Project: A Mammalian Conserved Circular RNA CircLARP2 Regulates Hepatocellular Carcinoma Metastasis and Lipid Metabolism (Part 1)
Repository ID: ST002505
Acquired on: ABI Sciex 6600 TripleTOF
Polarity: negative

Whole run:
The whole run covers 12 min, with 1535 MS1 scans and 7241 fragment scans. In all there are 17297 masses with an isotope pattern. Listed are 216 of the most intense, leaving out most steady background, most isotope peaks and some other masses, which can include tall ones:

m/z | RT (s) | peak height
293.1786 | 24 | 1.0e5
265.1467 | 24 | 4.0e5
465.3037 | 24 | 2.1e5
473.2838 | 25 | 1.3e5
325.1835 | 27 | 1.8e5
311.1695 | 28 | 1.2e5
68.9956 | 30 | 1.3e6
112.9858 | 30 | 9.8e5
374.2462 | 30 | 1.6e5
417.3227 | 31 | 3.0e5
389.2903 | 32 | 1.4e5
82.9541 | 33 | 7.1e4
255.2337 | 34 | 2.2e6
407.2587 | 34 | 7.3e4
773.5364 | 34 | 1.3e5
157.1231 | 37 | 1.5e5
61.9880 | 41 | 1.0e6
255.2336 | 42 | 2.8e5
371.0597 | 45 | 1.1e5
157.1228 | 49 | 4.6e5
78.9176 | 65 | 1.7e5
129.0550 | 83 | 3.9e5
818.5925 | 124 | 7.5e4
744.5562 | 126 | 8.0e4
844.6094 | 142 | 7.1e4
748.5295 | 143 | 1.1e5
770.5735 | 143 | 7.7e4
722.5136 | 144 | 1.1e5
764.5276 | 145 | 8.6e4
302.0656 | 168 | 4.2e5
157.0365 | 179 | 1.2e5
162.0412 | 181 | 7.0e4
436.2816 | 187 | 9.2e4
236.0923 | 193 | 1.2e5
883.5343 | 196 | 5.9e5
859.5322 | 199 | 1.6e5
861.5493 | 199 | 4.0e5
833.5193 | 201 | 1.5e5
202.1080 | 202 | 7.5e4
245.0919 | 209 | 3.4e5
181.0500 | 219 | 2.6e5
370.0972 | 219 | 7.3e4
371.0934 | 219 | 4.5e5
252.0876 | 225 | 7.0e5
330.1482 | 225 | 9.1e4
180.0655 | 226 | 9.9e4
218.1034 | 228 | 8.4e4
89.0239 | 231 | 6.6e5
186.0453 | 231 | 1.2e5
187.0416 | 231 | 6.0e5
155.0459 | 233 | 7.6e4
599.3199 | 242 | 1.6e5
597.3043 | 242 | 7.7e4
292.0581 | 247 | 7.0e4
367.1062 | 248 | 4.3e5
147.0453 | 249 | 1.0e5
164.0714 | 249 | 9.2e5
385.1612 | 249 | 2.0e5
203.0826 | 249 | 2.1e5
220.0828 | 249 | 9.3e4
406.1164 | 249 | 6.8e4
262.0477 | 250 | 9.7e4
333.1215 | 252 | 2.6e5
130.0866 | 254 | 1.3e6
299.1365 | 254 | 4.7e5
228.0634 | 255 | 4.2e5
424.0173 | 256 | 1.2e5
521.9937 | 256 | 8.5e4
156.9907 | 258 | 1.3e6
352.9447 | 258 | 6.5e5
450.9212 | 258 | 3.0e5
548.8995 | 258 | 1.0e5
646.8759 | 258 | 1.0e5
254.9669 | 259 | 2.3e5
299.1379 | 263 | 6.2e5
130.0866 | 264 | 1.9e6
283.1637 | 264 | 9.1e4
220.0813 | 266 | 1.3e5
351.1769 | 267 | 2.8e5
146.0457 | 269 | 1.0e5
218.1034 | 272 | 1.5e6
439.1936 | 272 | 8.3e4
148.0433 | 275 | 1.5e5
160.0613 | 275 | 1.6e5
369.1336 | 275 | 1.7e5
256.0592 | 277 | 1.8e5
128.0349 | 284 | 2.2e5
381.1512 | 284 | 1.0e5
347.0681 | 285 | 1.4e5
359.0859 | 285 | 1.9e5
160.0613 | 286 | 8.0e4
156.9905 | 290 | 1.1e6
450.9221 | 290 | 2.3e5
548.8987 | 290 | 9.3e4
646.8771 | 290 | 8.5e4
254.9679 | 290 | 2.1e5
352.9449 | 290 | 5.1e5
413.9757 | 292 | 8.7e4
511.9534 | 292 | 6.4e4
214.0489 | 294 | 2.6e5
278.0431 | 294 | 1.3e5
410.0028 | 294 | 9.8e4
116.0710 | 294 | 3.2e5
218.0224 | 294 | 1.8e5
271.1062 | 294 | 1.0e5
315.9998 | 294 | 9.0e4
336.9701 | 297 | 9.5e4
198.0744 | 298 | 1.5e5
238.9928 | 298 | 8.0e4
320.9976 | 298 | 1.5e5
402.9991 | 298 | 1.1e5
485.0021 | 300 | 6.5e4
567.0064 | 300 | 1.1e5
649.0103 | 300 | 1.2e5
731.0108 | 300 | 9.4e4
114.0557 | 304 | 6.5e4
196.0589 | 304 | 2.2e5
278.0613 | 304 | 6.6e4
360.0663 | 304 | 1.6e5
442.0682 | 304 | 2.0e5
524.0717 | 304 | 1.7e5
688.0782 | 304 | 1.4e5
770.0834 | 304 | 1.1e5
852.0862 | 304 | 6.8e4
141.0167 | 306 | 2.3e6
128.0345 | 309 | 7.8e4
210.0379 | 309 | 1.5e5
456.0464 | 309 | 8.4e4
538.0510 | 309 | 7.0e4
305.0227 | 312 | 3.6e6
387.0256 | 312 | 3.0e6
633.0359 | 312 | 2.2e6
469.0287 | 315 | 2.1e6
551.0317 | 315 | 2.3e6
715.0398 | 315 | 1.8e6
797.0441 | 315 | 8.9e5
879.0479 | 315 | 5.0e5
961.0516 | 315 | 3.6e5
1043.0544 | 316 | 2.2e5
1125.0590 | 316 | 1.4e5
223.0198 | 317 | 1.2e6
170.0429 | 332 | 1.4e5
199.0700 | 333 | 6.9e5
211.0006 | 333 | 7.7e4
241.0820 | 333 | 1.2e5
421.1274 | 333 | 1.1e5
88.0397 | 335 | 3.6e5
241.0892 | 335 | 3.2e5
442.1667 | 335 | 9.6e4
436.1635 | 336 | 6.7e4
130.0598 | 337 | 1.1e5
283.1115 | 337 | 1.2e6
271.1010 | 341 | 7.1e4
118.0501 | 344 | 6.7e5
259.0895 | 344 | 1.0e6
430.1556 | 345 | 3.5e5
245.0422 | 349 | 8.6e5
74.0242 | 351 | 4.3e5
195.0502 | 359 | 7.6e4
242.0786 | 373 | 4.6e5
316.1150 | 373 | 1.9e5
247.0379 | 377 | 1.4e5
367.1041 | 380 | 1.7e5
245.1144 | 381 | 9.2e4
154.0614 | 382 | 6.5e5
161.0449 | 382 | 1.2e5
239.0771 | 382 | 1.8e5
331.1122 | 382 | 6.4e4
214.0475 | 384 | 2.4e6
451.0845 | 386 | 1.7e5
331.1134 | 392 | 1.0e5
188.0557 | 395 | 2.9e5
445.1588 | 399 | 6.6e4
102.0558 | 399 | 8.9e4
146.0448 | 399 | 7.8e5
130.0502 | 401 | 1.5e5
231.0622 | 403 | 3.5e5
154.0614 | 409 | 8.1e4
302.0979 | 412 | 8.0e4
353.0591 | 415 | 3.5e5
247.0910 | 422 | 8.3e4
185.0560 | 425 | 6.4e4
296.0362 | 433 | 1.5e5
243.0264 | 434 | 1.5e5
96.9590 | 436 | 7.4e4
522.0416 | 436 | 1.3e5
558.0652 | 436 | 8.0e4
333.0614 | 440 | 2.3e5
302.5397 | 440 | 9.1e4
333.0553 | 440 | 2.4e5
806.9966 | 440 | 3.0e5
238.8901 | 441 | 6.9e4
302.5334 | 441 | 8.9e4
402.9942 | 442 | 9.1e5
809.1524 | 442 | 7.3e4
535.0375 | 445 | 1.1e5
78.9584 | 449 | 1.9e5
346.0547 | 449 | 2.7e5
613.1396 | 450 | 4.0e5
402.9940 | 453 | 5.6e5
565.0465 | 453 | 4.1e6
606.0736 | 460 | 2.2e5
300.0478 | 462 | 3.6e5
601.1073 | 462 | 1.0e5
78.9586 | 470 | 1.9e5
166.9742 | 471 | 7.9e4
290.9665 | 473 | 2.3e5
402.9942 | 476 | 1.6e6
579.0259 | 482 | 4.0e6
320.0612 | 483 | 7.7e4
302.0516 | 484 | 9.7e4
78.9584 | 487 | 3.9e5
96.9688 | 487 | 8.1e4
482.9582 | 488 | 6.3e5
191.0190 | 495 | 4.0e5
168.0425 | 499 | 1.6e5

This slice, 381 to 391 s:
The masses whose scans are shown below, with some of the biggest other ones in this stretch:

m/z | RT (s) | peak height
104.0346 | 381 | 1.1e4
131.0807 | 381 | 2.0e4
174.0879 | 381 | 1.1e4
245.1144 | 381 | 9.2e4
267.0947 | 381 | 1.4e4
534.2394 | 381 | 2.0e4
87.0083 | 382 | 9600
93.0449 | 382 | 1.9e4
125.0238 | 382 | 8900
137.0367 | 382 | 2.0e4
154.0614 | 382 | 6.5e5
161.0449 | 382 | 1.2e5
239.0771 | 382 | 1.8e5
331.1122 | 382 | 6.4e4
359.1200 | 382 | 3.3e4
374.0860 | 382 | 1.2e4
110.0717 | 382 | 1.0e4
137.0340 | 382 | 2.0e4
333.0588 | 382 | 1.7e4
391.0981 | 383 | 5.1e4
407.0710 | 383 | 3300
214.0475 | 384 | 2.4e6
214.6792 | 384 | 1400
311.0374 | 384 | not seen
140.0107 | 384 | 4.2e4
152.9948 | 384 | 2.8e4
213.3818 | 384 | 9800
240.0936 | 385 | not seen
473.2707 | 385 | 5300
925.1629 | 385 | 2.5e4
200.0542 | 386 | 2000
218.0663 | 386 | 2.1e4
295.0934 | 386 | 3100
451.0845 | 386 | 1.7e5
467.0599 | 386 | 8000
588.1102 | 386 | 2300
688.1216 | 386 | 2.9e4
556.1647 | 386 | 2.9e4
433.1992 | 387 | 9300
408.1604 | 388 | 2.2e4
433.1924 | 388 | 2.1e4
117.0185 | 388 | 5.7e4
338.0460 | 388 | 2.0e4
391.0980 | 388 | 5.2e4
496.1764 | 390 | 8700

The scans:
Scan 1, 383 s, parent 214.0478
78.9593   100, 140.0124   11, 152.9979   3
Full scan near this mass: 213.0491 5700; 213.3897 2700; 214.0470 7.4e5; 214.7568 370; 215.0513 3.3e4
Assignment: Composition C5H13NO6P-; not identified further. Estimated probability 1.00. Likely class: Glycerophospholipids.
Annotated peaks:
78.9593 O3P-
140.0124 C2H7NO4P- (C3H6O2 lost)

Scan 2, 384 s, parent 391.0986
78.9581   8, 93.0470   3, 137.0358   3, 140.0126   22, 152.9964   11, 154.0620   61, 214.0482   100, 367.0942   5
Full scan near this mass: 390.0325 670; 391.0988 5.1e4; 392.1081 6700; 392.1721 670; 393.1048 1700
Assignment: Formula candidates: C17H20N4O3PS-, score 0.12.

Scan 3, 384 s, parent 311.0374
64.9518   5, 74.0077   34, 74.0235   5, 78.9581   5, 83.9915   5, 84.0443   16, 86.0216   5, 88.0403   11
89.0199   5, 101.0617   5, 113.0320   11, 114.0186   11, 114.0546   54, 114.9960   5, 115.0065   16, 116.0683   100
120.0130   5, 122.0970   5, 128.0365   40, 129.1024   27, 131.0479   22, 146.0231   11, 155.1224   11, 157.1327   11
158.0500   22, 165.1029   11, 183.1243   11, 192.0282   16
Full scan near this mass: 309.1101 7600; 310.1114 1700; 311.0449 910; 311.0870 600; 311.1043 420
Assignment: Fragments with one fitting formula: 114.0186 C4H4NO3-, 101.0617 C5H9O2-, 88.0403 C3H6NO2-, 74.0235 C2H4NO2-.

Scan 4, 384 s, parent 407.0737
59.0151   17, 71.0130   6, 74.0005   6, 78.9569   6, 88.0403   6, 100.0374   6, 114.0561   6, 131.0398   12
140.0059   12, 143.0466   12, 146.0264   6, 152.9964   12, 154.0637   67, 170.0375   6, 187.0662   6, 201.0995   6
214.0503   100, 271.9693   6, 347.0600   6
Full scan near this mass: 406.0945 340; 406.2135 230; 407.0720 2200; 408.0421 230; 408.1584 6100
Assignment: Fragments with one fitting formula: 114.0561 C5H8NO2-, 88.0403 C3H6NO2-, 71.0130 C3H3O2-.

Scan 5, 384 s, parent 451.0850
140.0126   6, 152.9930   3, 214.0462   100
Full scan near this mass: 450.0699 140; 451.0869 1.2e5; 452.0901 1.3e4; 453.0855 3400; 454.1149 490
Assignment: Ion formula probably C10H26N2NaO12P2-. This ion alone may not settle the call. Estimated probability 0.74.

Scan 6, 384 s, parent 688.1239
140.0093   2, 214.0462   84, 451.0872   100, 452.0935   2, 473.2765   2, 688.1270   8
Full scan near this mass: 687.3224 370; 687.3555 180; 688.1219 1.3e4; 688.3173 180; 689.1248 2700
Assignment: Formula candidates: C22H31N3O20P-, score 0.18.

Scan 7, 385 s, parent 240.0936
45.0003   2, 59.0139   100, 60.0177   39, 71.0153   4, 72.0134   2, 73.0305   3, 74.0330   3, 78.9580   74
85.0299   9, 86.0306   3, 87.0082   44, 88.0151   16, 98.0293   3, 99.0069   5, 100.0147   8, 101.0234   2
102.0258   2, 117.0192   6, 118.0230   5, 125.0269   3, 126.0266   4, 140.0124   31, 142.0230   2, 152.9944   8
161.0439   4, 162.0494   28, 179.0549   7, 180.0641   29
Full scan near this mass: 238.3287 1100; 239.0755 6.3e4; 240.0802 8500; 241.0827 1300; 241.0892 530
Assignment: Not annotated.

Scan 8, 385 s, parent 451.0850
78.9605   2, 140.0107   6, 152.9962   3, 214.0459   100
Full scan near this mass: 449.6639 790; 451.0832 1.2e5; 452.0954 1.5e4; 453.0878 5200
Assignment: Ion formula probably C10H26N2NaO12P2-. This ion alone may not settle the call. Estimated probability 0.71.

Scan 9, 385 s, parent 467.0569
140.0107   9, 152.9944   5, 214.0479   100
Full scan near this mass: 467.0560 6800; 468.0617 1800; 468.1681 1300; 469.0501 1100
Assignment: Formula candidates: C18H15N2O13-, score 0.08.

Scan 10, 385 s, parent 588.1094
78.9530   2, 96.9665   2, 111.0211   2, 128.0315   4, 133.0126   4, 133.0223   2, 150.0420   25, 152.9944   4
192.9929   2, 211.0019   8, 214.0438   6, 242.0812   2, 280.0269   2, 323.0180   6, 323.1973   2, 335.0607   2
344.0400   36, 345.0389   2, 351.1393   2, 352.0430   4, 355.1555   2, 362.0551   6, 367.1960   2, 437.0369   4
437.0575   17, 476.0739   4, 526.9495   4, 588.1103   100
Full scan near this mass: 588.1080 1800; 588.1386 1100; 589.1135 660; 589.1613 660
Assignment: Composition C19H23N7O13P-; not identified further. Estimated probability 0.91.
Annotated peaks:
150.0420 C5H4N5O-
588.1103 C19H23N7O13P- (precursor)

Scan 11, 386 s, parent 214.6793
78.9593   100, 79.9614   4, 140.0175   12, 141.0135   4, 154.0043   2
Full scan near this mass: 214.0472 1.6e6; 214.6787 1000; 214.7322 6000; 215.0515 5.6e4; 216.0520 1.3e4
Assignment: Likely inorganic or metal-containing ion. Estimated probability 0.65. The spectrum may be mixed.

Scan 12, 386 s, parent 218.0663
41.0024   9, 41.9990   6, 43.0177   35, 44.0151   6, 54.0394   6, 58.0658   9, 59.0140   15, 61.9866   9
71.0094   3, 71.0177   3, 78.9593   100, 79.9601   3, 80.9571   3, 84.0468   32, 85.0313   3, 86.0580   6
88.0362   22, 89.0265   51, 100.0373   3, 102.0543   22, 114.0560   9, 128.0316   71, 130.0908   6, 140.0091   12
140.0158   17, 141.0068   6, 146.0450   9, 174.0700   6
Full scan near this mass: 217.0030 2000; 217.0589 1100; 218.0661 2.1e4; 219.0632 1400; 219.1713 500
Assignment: Ion formula probably C8H12NO6-.

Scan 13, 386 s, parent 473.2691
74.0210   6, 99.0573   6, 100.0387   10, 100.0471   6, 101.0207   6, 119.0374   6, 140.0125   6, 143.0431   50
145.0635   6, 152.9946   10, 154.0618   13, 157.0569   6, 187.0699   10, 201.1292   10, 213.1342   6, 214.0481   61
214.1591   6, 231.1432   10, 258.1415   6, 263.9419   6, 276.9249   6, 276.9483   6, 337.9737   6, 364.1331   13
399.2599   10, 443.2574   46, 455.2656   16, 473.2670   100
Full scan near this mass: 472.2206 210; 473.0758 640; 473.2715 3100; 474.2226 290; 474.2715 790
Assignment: Losses from the precursor: CH2O to 443.2574. Fragments with one fitting formula: 99.0573 C4H7N2O-.

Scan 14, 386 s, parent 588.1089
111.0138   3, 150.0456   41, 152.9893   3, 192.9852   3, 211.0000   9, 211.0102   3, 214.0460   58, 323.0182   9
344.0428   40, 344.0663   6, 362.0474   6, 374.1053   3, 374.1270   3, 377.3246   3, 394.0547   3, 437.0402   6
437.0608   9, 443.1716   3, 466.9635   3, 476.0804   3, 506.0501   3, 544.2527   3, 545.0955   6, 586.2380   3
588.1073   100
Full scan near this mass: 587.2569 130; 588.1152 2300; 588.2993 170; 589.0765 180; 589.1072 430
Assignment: Likely formula C19H24N7O13P ([M-H]-, ion C19H23N7O13P-). A better scan would help confirm this. Estimated probability 0.74.
Structure candidates for C19H24N7O13P [M-H]-, most likely first:
21% Nc1nc2c(ncn2C2OC(CO)C(OP(=O)(O)OCC3OC(n4ccc(=O)[nH]c4=O)C(O)C3O)C2O)c(=O)[nH]1
11% N=c1nc(O)c2ncn(C3OC(COP(=O)(O)OC4C(O)C(CO)OC4n4ccc(O)nc4=O)C(O)C3O)c2[nH]1
9% Nc1nc2c(ncn2C2OC(COP(=O)(O)OC3C(CO)OC(n4ccc(=O)[nH]c4=O)C3O)C(O)C2O)c(=O)[nH]1
4% Nc1nc2c(ncn2C2OC(CO)C(O)C2OP(=O)(O)OC2C(O)C(CO)OC2n2ccc(=O)[nH]c2=O)c(=O)[nH]1
3% Nc1nc2c(ncn2C2OC(COP(=O)(O)OCC3OC(n4ccc(=O)[nH]c4=O)C(O)C3O)C(O)C2O)c(=O)[nH]1
52% not listed

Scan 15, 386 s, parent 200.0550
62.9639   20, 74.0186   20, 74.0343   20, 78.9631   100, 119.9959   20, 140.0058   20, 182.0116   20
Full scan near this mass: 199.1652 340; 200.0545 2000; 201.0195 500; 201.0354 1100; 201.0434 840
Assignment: Ion formula probably C8H10NO5-. This ion alone may not settle the call. Much of the strong signal is not assigned to this ion.

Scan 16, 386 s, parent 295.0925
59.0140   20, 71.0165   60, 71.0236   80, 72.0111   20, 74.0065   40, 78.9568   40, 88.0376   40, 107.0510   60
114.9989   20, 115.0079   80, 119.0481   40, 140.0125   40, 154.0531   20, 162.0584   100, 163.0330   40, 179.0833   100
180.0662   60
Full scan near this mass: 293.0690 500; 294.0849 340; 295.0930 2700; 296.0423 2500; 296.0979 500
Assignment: Fragments with one fitting formula: 107.0510 C7H7O-, 59.0140 C2H3O2-.

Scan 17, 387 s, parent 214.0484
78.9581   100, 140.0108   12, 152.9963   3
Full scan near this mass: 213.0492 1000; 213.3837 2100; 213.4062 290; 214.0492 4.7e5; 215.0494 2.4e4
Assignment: Composition C5H13NO6P-; not identified further. Estimated probability 1.00. Likely class: Glycerophospholipids.
Annotated peaks:
78.9581 O3P-
140.0108 C2H7NO4P- (C3H6O2 lost)

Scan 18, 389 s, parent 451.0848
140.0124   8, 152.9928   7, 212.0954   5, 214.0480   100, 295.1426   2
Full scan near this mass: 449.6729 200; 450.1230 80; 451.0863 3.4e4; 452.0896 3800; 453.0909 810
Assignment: Ion formula probably C10H26N2NaO12P2-. This ion alone may not settle the call. Estimated probability 0.63.

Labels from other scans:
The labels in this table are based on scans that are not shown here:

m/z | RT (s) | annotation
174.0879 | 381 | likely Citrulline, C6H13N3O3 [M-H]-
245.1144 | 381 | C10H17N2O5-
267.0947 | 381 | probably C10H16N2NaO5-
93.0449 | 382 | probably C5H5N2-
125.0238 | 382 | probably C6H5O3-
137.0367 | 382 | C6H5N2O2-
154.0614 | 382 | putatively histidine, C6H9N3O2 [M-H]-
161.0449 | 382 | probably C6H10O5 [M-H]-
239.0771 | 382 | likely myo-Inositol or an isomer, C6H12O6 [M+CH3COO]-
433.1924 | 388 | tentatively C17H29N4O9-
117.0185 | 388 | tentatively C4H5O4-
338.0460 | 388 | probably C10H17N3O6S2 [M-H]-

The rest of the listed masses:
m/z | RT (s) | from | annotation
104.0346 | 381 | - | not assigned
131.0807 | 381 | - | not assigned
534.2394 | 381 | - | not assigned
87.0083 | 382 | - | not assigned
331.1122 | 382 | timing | probably [2M+Na-2H]- of the molecule that gives 154.0614 (putatively histidine)
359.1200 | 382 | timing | probably [2M-H]- of the molecule that gives 239.0771 (likely myo-Inositol or an isomer)
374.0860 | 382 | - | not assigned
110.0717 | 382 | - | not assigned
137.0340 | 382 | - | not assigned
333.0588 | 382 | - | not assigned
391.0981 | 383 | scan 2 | not assigned
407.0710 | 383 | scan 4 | not assigned
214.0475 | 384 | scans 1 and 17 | C5H13NO6P-
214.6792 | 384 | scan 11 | probably an inorganic or metal-containing ion
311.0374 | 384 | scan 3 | not assigned
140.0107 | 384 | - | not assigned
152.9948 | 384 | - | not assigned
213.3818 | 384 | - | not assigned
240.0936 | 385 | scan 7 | not assigned
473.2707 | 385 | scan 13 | not assigned
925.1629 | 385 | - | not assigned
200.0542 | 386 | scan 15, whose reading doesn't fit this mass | not assigned
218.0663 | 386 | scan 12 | tentatively C8H12NO6-
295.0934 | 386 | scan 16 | not assigned
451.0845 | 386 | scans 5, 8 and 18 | tentatively C10H26N2NaO12P2-
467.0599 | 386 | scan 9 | not assigned
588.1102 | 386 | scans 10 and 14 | probably C19H24N7O13P [M-H]-
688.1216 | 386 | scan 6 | not assigned
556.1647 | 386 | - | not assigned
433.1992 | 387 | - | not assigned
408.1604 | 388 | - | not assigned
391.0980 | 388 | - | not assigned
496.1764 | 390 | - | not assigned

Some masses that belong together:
- At 382 s, 2 masses probably come from one molecule, putatively histidine (C6H9N3O2): 154.0614 [M-H]- and 331.1122 [2M+Na-2H]-.
- At 382 s, 2 masses probably come from one molecule, likely myo-Inositol or an isomer (C6H12O6): 239.0771 [M+CH3COO]- and 359.1200 [2M-H]-.